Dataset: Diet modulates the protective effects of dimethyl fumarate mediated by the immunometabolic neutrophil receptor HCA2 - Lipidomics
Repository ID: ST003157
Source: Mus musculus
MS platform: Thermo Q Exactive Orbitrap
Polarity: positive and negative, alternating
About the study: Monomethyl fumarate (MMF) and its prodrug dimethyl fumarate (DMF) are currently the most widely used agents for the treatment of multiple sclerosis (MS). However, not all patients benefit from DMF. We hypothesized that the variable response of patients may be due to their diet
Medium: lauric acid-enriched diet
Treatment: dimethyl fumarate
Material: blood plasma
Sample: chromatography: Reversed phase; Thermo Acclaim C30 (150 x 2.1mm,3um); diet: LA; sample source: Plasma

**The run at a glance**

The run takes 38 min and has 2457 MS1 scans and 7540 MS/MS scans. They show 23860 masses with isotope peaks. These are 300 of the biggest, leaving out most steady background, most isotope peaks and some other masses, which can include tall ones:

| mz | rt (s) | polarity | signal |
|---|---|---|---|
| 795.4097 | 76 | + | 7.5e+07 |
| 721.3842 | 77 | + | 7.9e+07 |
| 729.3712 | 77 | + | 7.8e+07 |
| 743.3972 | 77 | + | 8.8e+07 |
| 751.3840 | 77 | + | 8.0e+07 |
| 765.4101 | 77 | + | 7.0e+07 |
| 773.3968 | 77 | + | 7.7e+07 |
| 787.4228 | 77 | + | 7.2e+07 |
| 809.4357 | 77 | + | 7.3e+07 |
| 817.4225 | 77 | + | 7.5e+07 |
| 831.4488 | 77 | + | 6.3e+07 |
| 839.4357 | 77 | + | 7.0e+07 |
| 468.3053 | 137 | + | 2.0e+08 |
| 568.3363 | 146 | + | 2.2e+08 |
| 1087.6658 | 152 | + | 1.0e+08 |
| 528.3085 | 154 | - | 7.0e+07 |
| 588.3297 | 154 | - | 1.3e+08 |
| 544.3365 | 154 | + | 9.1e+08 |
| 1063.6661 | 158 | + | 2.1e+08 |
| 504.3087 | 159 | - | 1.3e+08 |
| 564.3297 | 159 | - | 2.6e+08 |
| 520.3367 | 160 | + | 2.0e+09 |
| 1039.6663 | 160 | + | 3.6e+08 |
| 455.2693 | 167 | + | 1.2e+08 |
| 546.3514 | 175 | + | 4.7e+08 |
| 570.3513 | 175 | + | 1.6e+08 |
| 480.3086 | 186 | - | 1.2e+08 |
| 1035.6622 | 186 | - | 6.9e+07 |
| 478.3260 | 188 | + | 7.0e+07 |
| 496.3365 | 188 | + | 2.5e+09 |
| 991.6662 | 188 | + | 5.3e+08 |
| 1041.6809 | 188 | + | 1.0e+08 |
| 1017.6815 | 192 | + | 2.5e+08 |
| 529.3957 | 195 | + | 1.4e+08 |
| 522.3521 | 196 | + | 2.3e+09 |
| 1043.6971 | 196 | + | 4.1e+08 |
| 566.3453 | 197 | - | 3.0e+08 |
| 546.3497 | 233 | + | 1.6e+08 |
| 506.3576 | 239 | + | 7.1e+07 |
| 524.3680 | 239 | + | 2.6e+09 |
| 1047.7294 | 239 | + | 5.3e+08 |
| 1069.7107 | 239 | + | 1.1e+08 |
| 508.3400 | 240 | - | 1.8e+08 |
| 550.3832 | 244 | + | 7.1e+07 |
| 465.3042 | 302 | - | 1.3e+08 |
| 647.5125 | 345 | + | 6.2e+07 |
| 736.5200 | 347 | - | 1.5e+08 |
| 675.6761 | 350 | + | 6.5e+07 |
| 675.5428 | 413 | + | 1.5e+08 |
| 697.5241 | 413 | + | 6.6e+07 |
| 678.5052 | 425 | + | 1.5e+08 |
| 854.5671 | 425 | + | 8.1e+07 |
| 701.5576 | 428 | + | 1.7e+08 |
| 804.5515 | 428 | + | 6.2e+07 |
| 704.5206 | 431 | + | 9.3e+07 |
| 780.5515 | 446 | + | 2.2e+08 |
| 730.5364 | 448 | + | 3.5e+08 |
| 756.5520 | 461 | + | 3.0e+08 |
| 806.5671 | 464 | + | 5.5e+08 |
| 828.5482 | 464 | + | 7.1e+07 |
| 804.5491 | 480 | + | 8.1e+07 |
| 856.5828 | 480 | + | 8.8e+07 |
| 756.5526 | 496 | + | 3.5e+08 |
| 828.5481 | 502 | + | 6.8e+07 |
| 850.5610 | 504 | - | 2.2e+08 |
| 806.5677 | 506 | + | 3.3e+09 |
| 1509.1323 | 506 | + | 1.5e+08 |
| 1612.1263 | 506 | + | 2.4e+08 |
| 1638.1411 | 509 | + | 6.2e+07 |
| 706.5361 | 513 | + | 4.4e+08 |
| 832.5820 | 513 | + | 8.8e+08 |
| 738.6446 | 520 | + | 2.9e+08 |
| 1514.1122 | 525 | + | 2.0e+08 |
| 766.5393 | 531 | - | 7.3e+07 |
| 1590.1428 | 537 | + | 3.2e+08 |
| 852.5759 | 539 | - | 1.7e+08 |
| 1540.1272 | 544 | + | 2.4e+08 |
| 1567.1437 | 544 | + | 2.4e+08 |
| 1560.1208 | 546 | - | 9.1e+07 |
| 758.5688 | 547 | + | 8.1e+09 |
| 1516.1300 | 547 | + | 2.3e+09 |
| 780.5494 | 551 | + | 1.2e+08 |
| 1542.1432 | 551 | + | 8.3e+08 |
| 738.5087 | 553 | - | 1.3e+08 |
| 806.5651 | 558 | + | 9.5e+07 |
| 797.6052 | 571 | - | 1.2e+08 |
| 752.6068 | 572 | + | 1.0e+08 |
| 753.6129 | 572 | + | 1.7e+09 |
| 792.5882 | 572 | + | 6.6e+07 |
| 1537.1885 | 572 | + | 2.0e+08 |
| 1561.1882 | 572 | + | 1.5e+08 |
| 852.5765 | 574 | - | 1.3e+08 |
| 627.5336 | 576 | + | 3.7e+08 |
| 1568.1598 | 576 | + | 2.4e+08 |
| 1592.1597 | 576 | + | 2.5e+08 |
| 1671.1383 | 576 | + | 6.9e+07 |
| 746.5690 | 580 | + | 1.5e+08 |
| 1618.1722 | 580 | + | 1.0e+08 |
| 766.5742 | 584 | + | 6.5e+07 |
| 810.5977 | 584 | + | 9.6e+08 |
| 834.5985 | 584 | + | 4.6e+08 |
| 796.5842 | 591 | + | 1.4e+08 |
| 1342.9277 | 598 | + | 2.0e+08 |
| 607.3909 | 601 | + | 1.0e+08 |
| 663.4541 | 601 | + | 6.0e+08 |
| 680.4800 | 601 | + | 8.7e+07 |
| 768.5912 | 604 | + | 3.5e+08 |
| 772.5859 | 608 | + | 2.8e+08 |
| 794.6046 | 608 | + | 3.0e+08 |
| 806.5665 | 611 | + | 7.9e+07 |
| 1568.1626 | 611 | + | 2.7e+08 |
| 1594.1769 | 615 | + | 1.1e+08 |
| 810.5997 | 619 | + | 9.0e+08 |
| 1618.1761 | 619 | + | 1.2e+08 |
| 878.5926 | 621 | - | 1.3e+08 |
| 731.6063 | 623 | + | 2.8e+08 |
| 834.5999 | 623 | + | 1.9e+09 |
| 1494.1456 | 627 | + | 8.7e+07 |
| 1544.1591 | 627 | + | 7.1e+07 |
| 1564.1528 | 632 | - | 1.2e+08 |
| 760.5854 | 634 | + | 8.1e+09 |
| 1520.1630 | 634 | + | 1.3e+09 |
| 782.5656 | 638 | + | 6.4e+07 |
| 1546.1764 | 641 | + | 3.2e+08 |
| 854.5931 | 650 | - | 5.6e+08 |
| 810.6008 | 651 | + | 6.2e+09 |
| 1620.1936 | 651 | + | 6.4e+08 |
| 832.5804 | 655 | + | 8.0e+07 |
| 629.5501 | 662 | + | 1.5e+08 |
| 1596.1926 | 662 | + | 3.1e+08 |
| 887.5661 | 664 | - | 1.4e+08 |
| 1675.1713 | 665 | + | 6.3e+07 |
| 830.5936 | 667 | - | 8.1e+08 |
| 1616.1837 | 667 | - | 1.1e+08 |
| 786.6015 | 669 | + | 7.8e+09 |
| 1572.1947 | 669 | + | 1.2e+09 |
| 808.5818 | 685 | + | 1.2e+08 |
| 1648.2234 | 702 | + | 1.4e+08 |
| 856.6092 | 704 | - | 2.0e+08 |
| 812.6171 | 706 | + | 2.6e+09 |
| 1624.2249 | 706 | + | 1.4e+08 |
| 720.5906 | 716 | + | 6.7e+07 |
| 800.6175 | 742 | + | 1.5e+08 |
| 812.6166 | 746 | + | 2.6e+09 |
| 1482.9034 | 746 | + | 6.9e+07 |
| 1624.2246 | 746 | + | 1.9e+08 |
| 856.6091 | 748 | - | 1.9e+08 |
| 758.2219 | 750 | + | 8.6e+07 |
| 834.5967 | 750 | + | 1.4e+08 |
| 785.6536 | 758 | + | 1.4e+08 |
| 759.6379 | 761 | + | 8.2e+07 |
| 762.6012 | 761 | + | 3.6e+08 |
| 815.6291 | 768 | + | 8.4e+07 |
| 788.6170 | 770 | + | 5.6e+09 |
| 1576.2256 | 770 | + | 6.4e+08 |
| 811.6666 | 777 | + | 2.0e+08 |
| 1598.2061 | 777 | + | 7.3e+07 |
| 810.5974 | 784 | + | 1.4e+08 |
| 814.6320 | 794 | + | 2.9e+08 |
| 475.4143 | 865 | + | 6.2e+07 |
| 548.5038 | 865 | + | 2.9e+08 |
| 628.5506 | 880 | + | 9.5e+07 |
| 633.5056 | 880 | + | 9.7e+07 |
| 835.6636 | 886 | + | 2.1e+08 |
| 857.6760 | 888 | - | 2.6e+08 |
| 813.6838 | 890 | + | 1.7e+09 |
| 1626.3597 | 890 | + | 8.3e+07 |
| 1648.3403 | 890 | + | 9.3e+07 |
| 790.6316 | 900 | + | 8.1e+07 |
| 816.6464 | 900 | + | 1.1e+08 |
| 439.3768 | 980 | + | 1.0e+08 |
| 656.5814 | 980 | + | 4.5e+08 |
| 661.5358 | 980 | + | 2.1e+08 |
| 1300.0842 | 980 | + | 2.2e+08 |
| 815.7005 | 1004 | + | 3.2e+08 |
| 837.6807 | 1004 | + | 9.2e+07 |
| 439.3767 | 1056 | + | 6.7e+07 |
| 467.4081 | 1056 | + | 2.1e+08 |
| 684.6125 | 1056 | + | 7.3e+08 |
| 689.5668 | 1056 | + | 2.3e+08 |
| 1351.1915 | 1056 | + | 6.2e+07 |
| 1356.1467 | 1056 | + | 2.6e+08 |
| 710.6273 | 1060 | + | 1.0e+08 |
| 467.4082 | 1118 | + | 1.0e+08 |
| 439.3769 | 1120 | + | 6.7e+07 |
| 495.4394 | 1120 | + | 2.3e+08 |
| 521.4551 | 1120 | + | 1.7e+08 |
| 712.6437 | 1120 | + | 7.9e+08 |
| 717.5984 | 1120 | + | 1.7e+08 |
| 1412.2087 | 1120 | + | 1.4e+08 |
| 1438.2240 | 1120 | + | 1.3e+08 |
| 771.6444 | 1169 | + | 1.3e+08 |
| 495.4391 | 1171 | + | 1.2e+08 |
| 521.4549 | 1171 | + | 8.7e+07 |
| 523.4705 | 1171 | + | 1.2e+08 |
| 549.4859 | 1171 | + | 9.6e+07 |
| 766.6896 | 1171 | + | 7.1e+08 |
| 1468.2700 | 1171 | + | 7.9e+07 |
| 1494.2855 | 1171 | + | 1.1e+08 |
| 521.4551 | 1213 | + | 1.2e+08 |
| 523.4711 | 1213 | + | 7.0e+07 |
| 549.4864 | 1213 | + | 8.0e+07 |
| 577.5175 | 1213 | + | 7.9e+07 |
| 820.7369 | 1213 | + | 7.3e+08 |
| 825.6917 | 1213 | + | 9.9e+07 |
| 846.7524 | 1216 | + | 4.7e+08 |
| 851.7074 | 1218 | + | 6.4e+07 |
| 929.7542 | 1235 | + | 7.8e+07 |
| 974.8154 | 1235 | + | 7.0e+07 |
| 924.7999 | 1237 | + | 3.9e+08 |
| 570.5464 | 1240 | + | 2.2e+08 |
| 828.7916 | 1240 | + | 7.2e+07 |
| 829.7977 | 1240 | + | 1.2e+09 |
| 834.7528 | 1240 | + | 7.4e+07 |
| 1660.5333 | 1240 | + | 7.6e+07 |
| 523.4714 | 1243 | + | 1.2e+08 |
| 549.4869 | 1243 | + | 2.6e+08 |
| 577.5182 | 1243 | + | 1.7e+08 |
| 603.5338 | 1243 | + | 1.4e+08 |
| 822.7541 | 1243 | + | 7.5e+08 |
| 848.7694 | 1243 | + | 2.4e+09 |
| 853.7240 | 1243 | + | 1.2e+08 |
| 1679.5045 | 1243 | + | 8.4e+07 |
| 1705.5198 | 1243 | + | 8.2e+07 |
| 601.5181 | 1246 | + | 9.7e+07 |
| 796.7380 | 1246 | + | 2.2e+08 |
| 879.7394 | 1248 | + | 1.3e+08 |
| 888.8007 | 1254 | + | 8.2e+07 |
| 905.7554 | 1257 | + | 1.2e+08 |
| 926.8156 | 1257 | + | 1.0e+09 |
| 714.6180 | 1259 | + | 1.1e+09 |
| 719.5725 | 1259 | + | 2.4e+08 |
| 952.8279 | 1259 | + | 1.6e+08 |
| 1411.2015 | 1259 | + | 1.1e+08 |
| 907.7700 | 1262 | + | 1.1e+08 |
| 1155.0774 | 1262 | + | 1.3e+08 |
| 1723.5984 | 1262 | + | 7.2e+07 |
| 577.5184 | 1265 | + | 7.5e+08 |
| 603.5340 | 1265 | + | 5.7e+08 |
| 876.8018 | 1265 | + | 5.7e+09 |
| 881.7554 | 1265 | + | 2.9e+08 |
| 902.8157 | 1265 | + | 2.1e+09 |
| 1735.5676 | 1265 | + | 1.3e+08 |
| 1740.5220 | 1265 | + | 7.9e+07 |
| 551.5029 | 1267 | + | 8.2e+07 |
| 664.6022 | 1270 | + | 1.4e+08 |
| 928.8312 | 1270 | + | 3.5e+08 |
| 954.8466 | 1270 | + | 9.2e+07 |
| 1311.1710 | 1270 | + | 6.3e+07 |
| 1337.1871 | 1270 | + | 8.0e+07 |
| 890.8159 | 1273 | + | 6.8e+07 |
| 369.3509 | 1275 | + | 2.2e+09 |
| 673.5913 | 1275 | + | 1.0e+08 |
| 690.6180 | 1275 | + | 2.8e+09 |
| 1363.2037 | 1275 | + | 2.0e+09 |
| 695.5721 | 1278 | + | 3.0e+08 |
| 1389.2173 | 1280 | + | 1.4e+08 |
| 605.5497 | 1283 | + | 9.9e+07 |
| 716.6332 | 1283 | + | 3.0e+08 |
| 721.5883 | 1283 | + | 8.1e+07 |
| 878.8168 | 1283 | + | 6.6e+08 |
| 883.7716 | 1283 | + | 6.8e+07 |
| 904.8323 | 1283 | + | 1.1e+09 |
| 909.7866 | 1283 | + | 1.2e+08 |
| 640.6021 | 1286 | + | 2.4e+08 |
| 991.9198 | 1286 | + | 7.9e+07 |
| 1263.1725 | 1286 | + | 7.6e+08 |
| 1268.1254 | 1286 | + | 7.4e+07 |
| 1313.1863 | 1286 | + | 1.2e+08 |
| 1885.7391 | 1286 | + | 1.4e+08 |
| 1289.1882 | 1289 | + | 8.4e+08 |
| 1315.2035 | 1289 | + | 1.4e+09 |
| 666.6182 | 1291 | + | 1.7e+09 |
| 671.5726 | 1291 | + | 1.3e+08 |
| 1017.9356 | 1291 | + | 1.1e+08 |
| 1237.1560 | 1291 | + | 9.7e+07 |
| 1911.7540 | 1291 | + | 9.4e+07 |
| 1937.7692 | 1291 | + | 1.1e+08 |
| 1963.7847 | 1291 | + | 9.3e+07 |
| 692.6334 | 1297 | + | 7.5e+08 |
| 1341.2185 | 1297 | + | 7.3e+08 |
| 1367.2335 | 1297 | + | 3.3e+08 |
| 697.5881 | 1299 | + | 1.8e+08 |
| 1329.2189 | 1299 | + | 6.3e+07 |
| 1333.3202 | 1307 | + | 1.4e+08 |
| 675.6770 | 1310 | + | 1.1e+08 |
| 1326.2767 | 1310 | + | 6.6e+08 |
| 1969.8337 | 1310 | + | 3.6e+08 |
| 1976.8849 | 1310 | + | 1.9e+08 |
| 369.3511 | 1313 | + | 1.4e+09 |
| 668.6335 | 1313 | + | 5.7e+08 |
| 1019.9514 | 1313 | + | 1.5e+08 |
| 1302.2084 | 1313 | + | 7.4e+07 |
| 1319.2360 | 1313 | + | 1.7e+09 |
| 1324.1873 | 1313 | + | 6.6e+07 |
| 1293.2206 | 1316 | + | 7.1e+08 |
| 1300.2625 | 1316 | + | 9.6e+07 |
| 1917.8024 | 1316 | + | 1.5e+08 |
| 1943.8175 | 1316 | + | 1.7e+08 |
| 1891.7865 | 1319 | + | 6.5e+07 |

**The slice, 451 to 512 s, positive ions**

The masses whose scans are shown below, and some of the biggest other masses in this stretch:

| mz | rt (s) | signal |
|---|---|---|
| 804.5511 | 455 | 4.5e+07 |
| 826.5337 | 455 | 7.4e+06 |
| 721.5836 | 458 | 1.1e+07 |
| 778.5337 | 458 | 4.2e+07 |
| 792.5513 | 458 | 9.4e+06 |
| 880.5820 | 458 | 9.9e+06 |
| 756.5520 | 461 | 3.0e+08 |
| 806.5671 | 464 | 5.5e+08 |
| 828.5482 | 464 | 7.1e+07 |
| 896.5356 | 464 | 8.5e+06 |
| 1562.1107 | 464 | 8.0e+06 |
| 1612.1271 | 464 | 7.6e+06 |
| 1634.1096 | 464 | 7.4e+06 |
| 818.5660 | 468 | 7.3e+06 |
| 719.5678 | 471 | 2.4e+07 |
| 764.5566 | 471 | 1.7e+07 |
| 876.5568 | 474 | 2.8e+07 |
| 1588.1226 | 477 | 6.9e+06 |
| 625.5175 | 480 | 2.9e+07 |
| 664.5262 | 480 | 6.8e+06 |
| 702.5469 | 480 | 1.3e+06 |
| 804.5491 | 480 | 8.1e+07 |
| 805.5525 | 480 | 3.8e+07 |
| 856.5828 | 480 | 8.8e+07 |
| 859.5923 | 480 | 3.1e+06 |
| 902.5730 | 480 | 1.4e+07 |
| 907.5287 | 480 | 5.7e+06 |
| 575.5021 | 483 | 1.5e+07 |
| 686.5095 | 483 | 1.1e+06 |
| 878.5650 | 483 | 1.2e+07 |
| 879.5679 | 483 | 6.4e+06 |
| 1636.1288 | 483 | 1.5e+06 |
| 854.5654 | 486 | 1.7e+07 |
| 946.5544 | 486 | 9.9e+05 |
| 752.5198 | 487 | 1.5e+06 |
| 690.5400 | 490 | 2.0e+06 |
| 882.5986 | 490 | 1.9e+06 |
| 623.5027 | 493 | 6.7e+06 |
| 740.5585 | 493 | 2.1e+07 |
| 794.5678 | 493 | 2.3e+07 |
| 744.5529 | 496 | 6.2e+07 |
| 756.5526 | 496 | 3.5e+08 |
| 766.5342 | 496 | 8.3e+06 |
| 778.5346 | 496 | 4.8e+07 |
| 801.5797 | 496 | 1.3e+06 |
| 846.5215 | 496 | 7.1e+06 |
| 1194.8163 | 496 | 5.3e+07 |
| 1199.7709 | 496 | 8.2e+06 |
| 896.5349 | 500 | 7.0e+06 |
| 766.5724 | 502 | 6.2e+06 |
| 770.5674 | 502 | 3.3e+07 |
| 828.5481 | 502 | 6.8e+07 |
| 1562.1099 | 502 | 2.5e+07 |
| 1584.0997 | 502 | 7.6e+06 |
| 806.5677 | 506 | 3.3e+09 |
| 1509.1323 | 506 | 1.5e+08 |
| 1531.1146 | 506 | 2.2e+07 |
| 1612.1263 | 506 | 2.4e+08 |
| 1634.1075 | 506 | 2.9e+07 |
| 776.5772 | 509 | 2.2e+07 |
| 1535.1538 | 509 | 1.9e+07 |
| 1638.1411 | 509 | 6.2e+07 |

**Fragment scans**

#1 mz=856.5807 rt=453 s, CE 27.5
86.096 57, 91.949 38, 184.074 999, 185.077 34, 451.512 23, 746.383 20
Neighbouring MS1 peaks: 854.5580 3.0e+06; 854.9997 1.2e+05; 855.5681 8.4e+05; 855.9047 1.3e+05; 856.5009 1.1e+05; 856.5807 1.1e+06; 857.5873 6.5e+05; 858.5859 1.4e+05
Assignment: phosphatidylcholine; PC 42:9; C50H82NO8P; [M+H]+. Only the total of carbons and double bonds is known.
Peak formulas, by exact mass:
- m/z 86.096 C5H12N+
- m/z 184.074 C5H15NO4P+

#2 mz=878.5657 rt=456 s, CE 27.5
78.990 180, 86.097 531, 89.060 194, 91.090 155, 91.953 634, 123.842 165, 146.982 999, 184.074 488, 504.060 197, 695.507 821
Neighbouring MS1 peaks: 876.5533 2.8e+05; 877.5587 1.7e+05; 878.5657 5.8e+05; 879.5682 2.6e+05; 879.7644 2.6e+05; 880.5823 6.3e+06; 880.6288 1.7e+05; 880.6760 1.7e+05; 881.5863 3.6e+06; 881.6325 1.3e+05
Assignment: Comes out with scan 1, and the two masses fit one molecule, C50H82NO8P, as [M+H]+ there and [M+Na]+ here. The ion is then C50H82NNaO8P+.
Peak formulas, by exact mass:
- m/z 86.097 C5H12N+
- m/z 146.982 C2H5NaO4P+

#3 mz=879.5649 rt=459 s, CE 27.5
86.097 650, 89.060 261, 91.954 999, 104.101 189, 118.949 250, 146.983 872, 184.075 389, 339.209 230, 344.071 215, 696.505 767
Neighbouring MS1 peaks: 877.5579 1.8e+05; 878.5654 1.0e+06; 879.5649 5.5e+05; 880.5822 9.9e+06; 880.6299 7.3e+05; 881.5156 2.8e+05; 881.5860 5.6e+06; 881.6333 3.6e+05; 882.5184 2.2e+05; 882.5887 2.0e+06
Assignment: Best ion formula, uncertain: C50H82NNaO8P+. (p = 0.77) Likely class: Glycerophospholipids. The selected precursor is its M+1 isotope peak.

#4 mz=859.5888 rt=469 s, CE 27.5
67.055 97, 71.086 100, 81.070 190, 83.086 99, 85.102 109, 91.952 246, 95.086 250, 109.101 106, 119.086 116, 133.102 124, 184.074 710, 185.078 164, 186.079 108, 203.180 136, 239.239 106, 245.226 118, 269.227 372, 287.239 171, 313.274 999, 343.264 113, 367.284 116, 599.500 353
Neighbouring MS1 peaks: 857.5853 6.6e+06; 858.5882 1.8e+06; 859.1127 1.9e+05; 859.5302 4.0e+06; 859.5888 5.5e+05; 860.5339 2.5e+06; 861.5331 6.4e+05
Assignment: Low-mass fragments fit 133.102 C10H13+, 119.086 C9H11+, 109.101 C8H13+, 95.086 C7H11+, 85.102 C6H13+, 83.086 C6H11+, 81.070 C6H9+, 71.086 C5H11+, 67.055 C5H7+. The spectrum may be mixed.

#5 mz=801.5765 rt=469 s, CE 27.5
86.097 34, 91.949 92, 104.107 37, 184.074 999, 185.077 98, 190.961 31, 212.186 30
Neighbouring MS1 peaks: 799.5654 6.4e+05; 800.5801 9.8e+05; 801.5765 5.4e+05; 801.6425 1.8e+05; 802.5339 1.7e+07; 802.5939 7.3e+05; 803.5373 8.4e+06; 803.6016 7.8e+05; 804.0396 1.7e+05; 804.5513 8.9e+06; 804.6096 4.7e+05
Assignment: A weak lead: PC 36:3;O, C44H82NO9P, [M+H]+. The selected precursor is its M+1 isotope peak. (p = 0.51)

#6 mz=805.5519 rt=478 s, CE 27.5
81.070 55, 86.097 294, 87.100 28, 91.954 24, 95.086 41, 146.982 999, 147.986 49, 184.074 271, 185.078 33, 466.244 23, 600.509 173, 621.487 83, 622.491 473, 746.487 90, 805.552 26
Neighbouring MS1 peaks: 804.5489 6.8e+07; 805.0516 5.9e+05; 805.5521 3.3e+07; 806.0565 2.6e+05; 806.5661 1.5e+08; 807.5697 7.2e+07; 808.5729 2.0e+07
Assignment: Low-mass fragments fit 86.097 C5H12N+, 81.070 C6H9+.

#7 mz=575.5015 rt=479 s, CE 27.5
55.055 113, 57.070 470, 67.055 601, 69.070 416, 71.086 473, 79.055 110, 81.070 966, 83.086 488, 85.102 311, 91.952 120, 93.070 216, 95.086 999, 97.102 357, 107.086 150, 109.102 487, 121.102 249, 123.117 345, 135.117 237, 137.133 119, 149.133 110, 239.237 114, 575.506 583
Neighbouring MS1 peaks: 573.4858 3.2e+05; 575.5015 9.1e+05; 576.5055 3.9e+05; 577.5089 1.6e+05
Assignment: Likely formula C37H68O5 ([M+H-H2O]+, ion C37H67O4+). (p = 0.95). Likely class: Glycerolipids.
Peak formulas, by exact mass:
- m/z 55.055 C4H7+
- m/z 57.070 C4H9+
- m/z 67.055 C5H7+
- m/z 69.070 C5H9+
- m/z 71.086 C5H11+
- m/z 79.055 C6H7+
- m/z 81.070 C6H9+
- m/z 83.086 C6H11+
- m/z 85.102 C6H13+
- m/z 93.070 C7H9+
- m/z 95.086 C7H11+
- m/z 97.102 C7H13+
- m/z 107.086 C8H11+
- m/z 109.102 C8H13+
- m/z 121.102 C9H13+
- m/z 123.117 C9H15+
- m/z 135.117 C10H15+
- m/z 137.133 C10H17+
- m/z 149.133 C11H17+
- m/z 239.237 C16H31O+
- m/z 575.506 C37H67O4+ (precursor)

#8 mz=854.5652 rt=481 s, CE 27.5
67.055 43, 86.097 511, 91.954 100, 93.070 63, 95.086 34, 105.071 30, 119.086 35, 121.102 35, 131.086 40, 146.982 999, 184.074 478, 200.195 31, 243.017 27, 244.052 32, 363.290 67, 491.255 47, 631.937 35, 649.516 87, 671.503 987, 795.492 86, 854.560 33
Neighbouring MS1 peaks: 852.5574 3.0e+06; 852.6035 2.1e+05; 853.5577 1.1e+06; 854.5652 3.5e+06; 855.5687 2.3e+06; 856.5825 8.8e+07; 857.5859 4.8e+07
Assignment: Likely formula C48H82NO8P ([M+Na]+, ion C48H82NNaO8P+). (p = 0.92). Likely class: Glycerophospholipids.
Peak formulas, by exact mass:
- m/z 67.055 C5H7+
- m/z 86.097 C5H12N+
- m/z 93.070 C7H9+
- m/z 146.982 C2H5NaO4P+
- m/z 795.492 C45H73NaO8P+ (C3H9N lost)
- m/z 854.560 C48H82NNaO8P+ (precursor)

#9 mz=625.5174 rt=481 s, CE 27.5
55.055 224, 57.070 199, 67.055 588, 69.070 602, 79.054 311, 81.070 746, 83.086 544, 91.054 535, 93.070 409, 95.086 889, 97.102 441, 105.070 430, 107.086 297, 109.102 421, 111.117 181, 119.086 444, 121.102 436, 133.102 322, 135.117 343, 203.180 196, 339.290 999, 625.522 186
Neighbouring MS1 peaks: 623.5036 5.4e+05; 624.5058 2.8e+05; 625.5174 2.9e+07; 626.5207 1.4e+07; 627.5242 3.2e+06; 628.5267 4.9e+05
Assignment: Ion formula C41H69O4+; adduct and structure open. (p = 0.99).
Peak formulas, by exact mass:
- m/z 55.055 C4H7+
- m/z 57.070 C4H9+
- m/z 67.055 C5H7+
- m/z 69.070 C5H9+
- m/z 79.054 C6H7+
- m/z 81.070 C6H9+
- m/z 83.086 C6H11+
- m/z 91.054 C7H7+
- m/z 93.070 C7H9+
- m/z 95.086 C7H11+
- m/z 97.102 C7H13+
- m/z 105.070 C8H9+
- m/z 107.086 C8H11+
- m/z 109.102 C8H13+
- m/z 111.117 C8H15+
- m/z 119.086 C9H11+
- m/z 121.102 C9H13+
- m/z 133.102 C10H13+
- m/z 135.117 C10H15+
- m/z 203.180 C15H23+
- m/z 339.290 C21H39O3+
- m/z 625.522 C41H69O4+ (precursor)

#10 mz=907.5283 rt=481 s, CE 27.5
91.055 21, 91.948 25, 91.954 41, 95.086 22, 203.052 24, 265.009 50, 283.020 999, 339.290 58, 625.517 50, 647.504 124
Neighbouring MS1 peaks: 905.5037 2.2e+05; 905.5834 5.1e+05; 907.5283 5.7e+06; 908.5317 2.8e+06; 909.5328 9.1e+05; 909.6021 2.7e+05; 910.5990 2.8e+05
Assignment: Likely formula C47H81O13P ([M+Na]+, ion C47H81NaO13P+). (p = 0.96).
Peak formulas, by exact mass:
- m/z 265.009 C6H11NaO8P+
- m/z 283.020 C6H13NaO9P+

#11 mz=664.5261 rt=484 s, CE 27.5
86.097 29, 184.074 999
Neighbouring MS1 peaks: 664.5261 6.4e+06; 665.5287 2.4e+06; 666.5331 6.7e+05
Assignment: [M+H]+ of PC O-28:0, C36H74NO7P. (p = 0.99).
Peak formulas, by exact mass:
- m/z 184.074 C5H15NO4P+

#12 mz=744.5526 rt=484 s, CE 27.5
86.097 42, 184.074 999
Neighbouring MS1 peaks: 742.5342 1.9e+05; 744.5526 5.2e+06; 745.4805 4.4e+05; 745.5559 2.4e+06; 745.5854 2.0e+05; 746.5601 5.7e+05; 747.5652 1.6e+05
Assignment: Likely formula C41H78NO8P ([M+H]+, ion C41H79NO8P+). (p = 1.00).
Peak formulas, by exact mass:
- m/z 86.097 C5H12N+
- m/z 184.074 C5H15NO4P+

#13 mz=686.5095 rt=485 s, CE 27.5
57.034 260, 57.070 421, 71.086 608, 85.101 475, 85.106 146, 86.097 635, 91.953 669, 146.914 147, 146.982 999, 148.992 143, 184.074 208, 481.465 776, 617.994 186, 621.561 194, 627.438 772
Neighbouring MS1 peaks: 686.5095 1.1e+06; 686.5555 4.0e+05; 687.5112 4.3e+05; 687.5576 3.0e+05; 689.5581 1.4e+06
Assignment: Appears at about the same time as scan 11, and together they fit one molecule, C36H74NO7P, as [M+H]+ there and [M+Na]+ here. The ion is then C36H74NNaO7P+.
Peak formulas, by exact mass:
- m/z 57.034 C3H5O+
- m/z 57.070 C4H9+
- m/z 71.086 C5H11+
- m/z 85.101 C6H13+
- m/z 86.097 C5H12N+
- m/z 146.982 C2H5NaO4P+
- m/z 481.465 C31H61O3+
- m/z 627.438 C33H65NaO7P+ (C3H9N lost)

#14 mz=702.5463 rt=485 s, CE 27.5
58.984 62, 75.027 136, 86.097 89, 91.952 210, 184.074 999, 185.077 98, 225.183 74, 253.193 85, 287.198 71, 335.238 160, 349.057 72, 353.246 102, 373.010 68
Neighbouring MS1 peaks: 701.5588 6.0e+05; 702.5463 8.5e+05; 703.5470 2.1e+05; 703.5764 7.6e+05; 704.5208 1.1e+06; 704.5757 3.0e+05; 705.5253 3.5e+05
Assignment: Level 4: C39H77NO7P+.
Peak formulas, by exact mass:
- m/z 86.097 C5H12N+
- m/z 184.074 C5H15NO4P+
- m/z 253.193 C12H30O3P+

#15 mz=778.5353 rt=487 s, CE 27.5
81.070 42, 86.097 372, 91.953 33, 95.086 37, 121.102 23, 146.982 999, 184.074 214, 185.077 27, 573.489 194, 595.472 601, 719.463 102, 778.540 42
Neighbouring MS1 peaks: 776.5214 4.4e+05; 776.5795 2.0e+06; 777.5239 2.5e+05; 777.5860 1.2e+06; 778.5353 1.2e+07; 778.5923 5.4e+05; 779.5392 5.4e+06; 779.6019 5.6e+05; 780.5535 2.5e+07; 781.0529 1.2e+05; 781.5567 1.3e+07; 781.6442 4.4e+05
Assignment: Likely formula C42H78NO8P ([M+Na]+, ion C42H78NNaO8P+). (p = 0.93).
Peak formulas, by exact mass:
- m/z 81.070 C6H9+
- m/z 86.097 C5H12N+
- m/z 146.982 C2H5NaO4P+
- m/z 719.463 C39H69NaO8P+ (C3H9N lost)
- m/z 778.540 C42H78NNaO8P+ (precursor)

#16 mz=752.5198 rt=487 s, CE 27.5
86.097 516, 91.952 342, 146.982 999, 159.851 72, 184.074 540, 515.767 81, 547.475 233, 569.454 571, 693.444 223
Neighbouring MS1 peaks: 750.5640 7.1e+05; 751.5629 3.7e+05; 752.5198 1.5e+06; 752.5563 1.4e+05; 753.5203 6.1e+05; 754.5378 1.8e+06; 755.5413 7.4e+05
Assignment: Likely formula C40H76NO8P ([M+Na]+, ion C40H76NNaO8P+). (p = 0.96). Likely class: Glycerophospholipids.
Peak formulas, by exact mass:
- m/z 86.097 C5H12N+
- m/z 146.982 C2H5NaO4P+
- m/z 693.444 C37H67NaO8P+ (C3H9N lost)

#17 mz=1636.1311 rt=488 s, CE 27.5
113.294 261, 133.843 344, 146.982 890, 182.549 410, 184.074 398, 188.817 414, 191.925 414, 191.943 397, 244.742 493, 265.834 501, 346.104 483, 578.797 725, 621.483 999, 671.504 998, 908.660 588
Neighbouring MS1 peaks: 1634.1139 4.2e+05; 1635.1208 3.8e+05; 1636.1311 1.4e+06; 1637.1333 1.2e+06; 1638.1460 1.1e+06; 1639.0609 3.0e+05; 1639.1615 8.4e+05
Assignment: Best ion formula, uncertain: C94H161N2O16P2+. This ion alone may not settle the call. Much of the strong signal is not assigned to this ion.

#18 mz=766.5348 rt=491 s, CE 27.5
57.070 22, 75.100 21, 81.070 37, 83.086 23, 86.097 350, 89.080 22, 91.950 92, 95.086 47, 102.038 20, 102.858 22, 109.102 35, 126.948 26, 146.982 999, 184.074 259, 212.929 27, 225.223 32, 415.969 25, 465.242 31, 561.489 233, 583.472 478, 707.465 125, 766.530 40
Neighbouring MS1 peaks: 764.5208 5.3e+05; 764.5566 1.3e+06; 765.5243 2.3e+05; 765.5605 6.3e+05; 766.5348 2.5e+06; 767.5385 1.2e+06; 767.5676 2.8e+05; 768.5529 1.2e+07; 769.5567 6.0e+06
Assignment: Appears at about the same time as scan 12, and together they fit one molecule, C41H78NO8P, as [M+H]+ there and [M+Na]+ here. So this ion is probably C41H78NNaO8P+.
Peak formulas, by exact mass:
- m/z 86.097 C5H12N+
- m/z 95.086 C7H11+
- m/z 146.982 C2H5NaO4P+
- m/z 707.465 C38H69NaO8P+ (C3H9N lost)
- m/z 766.530 C41H78NNaO8P+ (precursor)

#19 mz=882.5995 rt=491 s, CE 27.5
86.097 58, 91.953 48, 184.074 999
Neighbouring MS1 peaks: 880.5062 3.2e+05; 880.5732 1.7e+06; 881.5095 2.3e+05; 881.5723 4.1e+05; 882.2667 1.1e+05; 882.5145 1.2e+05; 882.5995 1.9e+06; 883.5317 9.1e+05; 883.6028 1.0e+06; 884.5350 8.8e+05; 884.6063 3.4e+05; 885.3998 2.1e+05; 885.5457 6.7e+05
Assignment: PC 44:10, C52H84NO8P, [M+H]+; phosphatidylcholine by its class-specific fragments. Only the total of carbons and double bonds is known.
Peak formulas, by exact mass:
- m/z 86.097 C5H12N+
- m/z 184.074 C5H15NO4P+

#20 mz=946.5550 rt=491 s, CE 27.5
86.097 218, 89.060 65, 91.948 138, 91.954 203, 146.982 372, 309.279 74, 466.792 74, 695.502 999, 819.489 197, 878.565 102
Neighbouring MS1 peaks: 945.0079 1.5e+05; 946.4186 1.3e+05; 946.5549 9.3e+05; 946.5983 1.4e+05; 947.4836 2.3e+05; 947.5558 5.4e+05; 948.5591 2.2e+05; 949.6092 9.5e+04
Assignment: Low-mass fragments fit 89.060 C4H9O2+, 86.097 C5H12N+.

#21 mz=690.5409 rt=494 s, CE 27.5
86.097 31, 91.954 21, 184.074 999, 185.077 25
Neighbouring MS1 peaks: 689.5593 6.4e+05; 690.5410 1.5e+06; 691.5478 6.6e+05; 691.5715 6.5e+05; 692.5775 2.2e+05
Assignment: ether phosphatidylcholine; PC O-30:1; C38H76NO7P; [M+H]+.
Peak formulas, by exact mass:
- m/z 184.074 C5H15NO4P+

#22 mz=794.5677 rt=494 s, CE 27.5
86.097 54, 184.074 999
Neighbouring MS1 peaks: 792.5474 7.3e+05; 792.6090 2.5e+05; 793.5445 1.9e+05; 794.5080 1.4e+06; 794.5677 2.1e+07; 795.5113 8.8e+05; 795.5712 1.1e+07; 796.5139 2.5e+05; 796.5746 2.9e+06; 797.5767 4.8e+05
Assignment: Likely formula C45H80NO8P ([M+H]+, ion C45H81NO8P+). (p = 1.00).
Peak formulas, by exact mass:
- m/z 86.097 C5H12N+
- m/z 184.074 C5H15NO4P+

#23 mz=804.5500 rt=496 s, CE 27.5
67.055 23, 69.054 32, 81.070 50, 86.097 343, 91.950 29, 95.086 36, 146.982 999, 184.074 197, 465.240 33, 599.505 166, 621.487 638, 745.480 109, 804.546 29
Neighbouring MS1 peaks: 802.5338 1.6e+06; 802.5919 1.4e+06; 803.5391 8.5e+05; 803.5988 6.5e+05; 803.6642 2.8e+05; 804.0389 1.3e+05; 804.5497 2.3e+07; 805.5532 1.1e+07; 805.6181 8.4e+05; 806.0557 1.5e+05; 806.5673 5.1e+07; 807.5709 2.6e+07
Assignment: Ion formula C44H80NNaO8P+; adduct and structure open. (p = 0.96).
Peak formulas, by exact mass:
- m/z 81.070 C6H9+
- m/z 86.097 C5H12N+
- m/z 146.982 C2H5NaO4P+
- m/z 745.480 C41H71NaO8P+ (C3H9N lost)
- m/z 804.546 C44H80NNaO8P+ (precursor)

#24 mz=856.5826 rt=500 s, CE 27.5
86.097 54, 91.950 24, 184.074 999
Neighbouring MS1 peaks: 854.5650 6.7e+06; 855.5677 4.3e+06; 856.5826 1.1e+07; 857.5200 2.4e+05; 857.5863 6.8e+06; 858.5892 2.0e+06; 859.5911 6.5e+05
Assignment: Lipid: PC 42:9 (C50H82NO8P, [M+H]+). Only the total of carbons and double bonds is known.
Peak formulas, by exact mass:
- m/z 86.097 C5H12N+
- m/z 184.074 C5H15NO4P+

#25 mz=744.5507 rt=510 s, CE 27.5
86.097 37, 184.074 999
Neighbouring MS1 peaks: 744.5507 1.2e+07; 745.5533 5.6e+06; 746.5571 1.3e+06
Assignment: Likely formula C41H78NO8P ([M+H]+, ion C41H79NO8P+). (p = 1.00). Likely class: Glycerophospholipids.
Peak formulas, by exact mass:
- m/z 184.074 C5H15NO4P+

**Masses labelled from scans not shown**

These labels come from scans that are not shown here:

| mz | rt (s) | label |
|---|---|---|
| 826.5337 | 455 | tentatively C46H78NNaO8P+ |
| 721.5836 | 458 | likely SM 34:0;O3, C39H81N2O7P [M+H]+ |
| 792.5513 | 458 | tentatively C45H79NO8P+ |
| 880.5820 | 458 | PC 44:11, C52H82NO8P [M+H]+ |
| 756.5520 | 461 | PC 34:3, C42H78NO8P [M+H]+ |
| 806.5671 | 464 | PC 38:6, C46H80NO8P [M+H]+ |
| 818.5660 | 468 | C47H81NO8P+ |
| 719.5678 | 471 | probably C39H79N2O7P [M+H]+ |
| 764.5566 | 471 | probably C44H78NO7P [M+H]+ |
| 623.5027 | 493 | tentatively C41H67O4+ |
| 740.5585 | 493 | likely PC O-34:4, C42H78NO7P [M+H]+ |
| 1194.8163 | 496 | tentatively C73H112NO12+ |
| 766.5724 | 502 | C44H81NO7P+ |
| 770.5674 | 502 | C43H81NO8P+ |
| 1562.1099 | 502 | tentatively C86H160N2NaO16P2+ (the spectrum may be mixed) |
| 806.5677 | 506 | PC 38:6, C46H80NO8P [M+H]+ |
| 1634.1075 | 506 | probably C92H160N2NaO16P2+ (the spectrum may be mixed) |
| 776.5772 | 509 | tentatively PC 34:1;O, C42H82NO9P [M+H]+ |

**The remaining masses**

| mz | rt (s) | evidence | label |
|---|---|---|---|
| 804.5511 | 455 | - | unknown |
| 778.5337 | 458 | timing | probably [M+Na]+ of the molecule that gives 756.5520 (PC 34:3) |
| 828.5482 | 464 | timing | probably [M+Na]+ of the molecule that gives 806.5671 (PC 38:6) |
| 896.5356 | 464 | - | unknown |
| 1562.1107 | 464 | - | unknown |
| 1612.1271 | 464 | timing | probably [2M+H]+ of the molecule that gives 806.5671 (PC 38:6) |
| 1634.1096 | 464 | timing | probably [2M+Na]+ of the molecule that gives 806.5671 (PC 38:6) |
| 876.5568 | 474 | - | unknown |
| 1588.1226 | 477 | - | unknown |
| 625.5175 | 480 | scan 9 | C41H69O4+ |
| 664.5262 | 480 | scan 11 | PC O-28:0, C36H74NO7P [M+H]+ |
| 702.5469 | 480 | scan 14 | C39H77NO7P+ |
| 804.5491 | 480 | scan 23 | C44H80NNaO8P+ |
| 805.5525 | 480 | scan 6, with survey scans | probably an isotope peak of 804.5491 |
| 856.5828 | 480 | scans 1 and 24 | PC 42:9, C50H82NO8P [M+H]+ |
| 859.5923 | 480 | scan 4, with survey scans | probably an isotope peak of 856.5828 |
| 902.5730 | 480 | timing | probably [M+NH4]+ of the molecule that gives 907.5287 (C47H81O13P) |
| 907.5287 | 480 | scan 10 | probably C47H81O13P [M+Na]+ |
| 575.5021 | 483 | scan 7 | probably C37H68O5 [M+H-H2O]+ |
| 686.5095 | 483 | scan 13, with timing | probably [M+Na]+ of the molecule that gives 664.5262 (PC O-28:0) |
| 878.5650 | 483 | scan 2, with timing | probably [M+Na]+ of the molecule that gives 856.5828 (PC 42:9) |
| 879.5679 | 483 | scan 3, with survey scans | probably an isotope peak of 878.5650 |
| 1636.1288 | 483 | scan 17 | tentatively C94H161N2O16P2+ (the spectrum may be mixed) |
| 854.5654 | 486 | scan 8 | probably C48H82NO8P [M+Na]+ |
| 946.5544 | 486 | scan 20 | unknown |
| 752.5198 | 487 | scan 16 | probably C40H76NO8P [M+Na]+ |
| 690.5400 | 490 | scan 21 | PC O-30:1, C38H76NO7P [M+H]+ |
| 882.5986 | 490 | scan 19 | PC 44:10, C52H84NO8P [M+H]+ |
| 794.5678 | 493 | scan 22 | probably C45H80NO8P [M+H]+ |
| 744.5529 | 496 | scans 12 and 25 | probably C41H78NO8P [M+H]+ |
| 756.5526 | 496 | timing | probably [M+H]+ of the molecule that gives 778.5346 (C42H78NO8P) |
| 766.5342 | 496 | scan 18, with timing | probably [M+Na]+ of the molecule that gives 744.5529 (C41H78NO8P) |
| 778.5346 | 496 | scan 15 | probably C42H78NO8P [M+Na]+ |
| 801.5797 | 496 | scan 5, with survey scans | probably an isotope peak of 800.5790 |
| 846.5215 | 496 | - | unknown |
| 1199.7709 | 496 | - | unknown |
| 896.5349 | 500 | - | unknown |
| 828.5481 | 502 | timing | probably [M+Na]+ of the molecule that gives 806.5677 (PC 38:6) |
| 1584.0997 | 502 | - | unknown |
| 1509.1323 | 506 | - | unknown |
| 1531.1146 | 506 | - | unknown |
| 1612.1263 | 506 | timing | probably [2M+H]+ of the molecule that gives 806.5677 (PC 38:6) |
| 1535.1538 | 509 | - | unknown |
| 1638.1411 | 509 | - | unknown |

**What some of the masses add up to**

- At 461 s, 2 masses probably come from one molecule, PC 34:3 (C42H78NO8P): 756.5520 [M+H]+ and 778.5337 [M+Na]+.
- At 464 s, 4 masses probably come from one molecule, PC 38:6 (C46H80NO8P): 806.5671 [M+H]+, 828.5482 [M+Na]+, 1612.1271 [2M+H]+ and 1634.1096 [2M+Na]+.
- At 480 s, 2 masses probably come from one molecule, PC 42:9 (C50H82NO8P): 856.5828 [M+H]+ and 878.5650 [M+Na]+.
- At 480 s, 2 masses probably come from one molecule, PC O-28:0 (C36H74NO7P): 664.5262 [M+H]+ and 686.5095 [M+Na]+.
- At 480 s, 2 masses probably come from one molecule, C47H81O13P: 907.5287 [M+Na]+ and 902.5730 [M+NH4]+.
- At 496 s, 2 masses probably come from one molecule, C41H78NO8P: 744.5529 [M+H]+ and 766.5342 [M+Na]+.
- At 496 s, 2 masses probably come from one molecule, C42H78NO8P: 778.5346 [M+Na]+ and 756.5526 [M+H]+.
- At 506 s, 3 masses probably come from one molecule, PC 38:6 (C46H80NO8P): 806.5677 [M+H]+, 828.5481 [M+Na]+ and 1612.1263 [2M+H]+.